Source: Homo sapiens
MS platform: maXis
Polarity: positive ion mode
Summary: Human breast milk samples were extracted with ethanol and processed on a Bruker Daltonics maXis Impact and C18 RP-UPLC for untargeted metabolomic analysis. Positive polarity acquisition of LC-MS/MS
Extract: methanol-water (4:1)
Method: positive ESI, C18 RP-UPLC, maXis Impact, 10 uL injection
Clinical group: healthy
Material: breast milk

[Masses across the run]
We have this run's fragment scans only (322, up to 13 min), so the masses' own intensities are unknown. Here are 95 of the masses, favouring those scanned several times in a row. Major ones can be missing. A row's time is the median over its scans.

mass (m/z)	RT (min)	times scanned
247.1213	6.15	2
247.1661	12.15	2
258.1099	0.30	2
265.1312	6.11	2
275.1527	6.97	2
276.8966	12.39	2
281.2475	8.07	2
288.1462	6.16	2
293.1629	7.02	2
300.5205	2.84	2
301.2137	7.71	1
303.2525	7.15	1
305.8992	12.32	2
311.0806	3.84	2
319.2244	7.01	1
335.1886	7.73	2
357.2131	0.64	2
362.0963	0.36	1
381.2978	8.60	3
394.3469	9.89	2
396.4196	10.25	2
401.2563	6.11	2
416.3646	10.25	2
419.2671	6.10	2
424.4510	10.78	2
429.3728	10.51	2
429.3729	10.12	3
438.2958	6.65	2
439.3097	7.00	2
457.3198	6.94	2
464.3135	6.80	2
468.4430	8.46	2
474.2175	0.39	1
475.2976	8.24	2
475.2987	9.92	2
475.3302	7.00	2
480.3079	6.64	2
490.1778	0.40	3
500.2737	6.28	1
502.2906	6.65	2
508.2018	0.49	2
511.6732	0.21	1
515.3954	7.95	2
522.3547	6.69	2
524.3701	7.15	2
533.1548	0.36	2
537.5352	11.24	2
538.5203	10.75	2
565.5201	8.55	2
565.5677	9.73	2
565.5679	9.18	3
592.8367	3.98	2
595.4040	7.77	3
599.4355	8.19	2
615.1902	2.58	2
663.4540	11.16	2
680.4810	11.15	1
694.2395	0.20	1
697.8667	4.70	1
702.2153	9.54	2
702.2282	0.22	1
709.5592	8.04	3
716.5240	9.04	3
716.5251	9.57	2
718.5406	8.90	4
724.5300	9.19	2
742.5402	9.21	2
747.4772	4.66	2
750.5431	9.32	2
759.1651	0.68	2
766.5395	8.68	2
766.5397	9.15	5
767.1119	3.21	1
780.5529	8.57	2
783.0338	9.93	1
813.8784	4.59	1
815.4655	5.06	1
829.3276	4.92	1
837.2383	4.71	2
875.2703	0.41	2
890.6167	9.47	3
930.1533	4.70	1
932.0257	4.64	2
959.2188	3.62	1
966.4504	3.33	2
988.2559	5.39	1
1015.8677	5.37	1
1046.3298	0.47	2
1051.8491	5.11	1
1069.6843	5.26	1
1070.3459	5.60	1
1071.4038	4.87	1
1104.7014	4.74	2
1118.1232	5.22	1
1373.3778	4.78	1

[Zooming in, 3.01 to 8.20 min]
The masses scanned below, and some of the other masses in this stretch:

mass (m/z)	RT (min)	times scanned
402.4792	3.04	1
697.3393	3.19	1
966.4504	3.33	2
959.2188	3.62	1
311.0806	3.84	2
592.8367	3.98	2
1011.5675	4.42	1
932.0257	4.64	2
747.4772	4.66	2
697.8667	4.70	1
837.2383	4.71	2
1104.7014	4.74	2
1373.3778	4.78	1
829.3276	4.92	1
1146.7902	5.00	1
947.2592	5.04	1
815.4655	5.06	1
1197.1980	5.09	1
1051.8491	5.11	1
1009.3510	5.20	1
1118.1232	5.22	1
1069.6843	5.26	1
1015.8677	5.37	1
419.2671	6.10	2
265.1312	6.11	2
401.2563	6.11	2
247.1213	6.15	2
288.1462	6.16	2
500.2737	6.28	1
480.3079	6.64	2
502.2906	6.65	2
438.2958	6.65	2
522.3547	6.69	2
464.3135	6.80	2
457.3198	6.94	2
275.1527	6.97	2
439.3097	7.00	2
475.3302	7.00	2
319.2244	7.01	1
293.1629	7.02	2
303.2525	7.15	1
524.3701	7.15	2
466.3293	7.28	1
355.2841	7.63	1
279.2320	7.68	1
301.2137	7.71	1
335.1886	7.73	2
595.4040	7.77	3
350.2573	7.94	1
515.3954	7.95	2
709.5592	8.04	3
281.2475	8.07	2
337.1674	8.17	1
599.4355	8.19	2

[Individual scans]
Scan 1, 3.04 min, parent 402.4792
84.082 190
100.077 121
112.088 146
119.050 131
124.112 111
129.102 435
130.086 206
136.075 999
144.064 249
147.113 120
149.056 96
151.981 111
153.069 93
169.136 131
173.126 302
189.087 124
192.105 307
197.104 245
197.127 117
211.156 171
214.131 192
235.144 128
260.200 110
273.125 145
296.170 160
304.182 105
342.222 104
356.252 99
Low-mass fragments fit 130.086 C6H12NO2+, 124.112 C8H14N+.

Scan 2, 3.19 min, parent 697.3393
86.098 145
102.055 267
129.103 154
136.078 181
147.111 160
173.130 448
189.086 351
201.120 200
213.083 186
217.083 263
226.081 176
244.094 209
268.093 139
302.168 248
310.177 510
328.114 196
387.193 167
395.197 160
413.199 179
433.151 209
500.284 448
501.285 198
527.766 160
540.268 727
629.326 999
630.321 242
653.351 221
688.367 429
Neutral losses: CO2 to 653.351. Low-mass fragments fit 102.055 C4H8NO2+.

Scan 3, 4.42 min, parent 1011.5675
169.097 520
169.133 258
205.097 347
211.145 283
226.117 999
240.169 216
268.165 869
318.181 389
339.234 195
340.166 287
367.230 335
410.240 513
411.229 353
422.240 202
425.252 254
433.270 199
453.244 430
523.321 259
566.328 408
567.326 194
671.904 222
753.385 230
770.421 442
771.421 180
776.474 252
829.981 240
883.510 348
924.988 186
Low-mass fragments fit 169.133 C9H17N2O+, 169.097 C8H13N2O2+.

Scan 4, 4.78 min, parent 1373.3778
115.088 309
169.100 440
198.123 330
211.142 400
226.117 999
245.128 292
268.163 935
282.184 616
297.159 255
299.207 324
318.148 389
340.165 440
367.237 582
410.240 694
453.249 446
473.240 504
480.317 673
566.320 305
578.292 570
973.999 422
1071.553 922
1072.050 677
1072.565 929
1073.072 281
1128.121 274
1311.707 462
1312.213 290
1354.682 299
Low-mass fragments fit 169.100 C13H13+.

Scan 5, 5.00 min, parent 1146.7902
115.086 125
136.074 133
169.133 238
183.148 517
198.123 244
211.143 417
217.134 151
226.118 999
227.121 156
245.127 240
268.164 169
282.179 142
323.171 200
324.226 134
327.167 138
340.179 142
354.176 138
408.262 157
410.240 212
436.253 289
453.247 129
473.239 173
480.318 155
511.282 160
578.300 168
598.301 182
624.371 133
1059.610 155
Low-mass fragments fit 115.086 C5H11N2O+.

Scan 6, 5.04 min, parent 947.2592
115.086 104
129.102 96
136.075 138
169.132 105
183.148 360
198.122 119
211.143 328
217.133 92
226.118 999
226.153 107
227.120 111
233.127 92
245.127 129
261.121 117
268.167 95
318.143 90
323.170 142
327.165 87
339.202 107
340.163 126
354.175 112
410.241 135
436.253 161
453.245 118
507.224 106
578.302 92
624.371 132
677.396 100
Low-mass fragments fit 129.102 C6H13N2O+, 115.086 C5H11N2O+.

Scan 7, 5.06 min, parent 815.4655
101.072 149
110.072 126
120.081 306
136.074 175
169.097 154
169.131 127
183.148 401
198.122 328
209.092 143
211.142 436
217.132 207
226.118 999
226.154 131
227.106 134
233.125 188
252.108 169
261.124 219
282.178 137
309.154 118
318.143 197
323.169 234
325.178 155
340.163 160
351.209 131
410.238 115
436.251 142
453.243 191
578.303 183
Low-mass fragments fit 169.097 C8H13N2O2+, 120.081 C8H10N+.

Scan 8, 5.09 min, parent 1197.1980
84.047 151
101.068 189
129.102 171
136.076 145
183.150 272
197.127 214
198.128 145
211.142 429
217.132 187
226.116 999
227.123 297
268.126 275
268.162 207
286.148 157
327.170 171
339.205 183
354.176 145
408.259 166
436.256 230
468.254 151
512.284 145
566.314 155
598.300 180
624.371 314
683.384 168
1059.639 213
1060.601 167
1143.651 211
Low-mass fragments fit 136.076 C8H10NO+, 129.102 C6H13N2O+.

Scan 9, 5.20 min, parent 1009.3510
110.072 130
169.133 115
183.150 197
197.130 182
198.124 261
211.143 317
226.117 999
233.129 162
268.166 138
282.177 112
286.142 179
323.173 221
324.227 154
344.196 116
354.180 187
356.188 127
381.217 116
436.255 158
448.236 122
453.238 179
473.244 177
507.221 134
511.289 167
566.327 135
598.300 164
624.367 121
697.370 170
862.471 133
No annotation.

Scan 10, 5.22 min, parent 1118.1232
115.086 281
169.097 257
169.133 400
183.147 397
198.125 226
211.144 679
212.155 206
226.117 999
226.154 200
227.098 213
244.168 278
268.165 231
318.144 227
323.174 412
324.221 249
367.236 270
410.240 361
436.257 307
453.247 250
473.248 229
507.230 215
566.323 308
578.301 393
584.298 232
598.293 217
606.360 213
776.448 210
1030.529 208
Low-mass fragments fit 169.133 C9H17N2O+, 115.086 C5H11N2O+.

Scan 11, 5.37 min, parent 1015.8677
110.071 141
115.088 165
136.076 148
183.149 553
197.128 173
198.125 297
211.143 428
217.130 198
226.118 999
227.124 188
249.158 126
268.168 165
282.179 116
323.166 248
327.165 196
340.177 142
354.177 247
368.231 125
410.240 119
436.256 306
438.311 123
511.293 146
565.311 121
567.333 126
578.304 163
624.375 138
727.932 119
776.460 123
Low-mass fragments fit 136.076 C8H10NO+, 110.071 C5H8N3+.

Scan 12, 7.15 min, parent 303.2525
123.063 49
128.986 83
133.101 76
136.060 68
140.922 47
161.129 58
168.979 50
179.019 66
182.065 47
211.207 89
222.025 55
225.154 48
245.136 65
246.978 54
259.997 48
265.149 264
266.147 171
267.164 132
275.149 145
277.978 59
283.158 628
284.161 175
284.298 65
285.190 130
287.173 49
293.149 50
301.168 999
The ion is C17H35O4+. A better scan would help confirm this. Much of the strong signal is not assigned to this ion.

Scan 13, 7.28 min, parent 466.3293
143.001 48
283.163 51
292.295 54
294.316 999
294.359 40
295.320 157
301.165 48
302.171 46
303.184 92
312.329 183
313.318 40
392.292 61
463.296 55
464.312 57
Tentatively the lipid LPE O-18:1 (C23H48NO6P, [M+H]+). A better scan would help confirm this. Estimated probability 0.60.
Annotated peaks: m/z 294.316 C20H40N+; m/z 392.292 C20H43NO4P+ (C3H6O2 lost)

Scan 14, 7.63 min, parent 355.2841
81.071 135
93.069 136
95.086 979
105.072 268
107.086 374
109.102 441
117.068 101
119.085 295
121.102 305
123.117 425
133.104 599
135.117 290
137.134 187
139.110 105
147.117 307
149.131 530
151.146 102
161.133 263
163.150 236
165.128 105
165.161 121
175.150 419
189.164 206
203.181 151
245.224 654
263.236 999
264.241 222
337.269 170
The ion is C21H39O4+. A better scan would help confirm this.

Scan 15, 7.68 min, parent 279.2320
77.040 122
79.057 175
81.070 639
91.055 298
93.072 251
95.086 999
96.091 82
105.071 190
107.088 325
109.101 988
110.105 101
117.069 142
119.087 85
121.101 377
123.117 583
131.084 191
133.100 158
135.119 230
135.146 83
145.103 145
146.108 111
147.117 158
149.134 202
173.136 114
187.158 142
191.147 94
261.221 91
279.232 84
The ion is C18H31O2+. A better scan would help confirm this. Estimated probability 0.98.
Annotated peaks: m/z 81.070 C6H9+; m/z 91.055 C7H7+; m/z 95.086 C7H11+; m/z 109.101 C8H13+; m/z 117.069 C9H9+; m/z 121.101 C9H13+; m/z 123.117 C9H15+; m/z 133.100 C10H13+; m/z 147.117 C11H15+; m/z 261.221 C18H29O+ (H2O lost); m/z 279.232 precursor

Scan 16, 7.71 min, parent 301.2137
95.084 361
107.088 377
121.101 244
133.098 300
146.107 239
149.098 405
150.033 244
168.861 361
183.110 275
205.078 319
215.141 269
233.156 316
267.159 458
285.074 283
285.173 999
Ion formula probably C18H30NaO2+. A better scan would help confirm this. Much of the strong signal is not assigned to this ion.

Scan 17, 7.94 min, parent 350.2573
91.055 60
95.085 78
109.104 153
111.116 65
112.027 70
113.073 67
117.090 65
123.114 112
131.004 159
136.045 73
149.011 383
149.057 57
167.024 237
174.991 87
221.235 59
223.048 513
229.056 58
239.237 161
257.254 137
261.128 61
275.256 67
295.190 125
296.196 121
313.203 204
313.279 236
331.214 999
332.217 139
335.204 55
Low-mass fragments fit 111.116 C8H15+, 95.085 C7H11+, 91.055 C7H7+.

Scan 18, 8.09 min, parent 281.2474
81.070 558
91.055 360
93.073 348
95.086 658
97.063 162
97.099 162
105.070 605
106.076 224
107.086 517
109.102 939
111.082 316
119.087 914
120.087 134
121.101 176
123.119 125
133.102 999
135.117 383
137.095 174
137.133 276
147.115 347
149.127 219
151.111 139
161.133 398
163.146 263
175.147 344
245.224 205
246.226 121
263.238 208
The ion is C18H33O2+. A better scan would help confirm this.

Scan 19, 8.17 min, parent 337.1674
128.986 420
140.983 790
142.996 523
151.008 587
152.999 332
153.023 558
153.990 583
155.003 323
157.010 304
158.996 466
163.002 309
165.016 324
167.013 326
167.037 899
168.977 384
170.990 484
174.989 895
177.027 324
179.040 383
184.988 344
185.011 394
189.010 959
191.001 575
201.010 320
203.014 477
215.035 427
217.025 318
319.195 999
Reads as metal adduct ion. A better scan would help confirm this. Estimated probability 0.69.

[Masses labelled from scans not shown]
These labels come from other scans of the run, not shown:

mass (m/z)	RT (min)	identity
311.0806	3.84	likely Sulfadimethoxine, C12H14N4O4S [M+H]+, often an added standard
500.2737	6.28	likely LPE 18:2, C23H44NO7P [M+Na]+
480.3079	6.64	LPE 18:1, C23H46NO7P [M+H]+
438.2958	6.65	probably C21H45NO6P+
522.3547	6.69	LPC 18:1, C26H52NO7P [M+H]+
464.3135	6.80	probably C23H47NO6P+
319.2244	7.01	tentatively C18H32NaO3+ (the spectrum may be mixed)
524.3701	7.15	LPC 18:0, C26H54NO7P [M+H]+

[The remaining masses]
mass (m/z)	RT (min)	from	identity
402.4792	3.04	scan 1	unknown
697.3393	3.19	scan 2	unknown
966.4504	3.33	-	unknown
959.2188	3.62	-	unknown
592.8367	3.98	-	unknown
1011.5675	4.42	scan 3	unknown
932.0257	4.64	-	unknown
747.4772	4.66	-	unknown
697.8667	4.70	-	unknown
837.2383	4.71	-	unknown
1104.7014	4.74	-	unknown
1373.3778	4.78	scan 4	unknown
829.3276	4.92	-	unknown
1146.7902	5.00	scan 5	unknown
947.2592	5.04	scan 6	unknown
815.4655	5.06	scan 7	unknown
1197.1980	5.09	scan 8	unknown
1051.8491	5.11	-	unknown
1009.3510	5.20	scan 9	unknown
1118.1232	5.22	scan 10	unknown
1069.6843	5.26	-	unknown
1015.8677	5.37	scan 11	unknown
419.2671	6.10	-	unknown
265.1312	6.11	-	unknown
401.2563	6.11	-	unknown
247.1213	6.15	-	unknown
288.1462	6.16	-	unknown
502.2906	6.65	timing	probably [M+Na]+ of the molecule that gives 480.3079 (LPE 18:1)
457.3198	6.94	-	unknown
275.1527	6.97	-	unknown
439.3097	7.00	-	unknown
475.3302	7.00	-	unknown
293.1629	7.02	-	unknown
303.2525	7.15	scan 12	probably C17H35O4+ (the spectrum may be mixed)
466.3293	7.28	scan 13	tentatively LPE O-18:1, C23H48NO6P [M+H]+
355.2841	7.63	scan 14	probably C21H39O4+
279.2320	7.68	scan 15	probably C18H31O2+
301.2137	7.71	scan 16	tentatively C18H30NaO2+ (the spectrum may be mixed)
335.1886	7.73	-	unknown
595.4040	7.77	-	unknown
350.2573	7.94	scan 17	unknown
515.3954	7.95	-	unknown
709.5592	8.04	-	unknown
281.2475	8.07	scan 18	probably C18H33O2+
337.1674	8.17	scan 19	probably a metal adduct ion
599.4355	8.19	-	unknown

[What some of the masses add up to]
- At 6.64 min, 2 masses probably come from one molecule, LPE 18:1 (C23H46NO7P): 480.3079 [M+H]+ and 502.2906 [M+Na]+.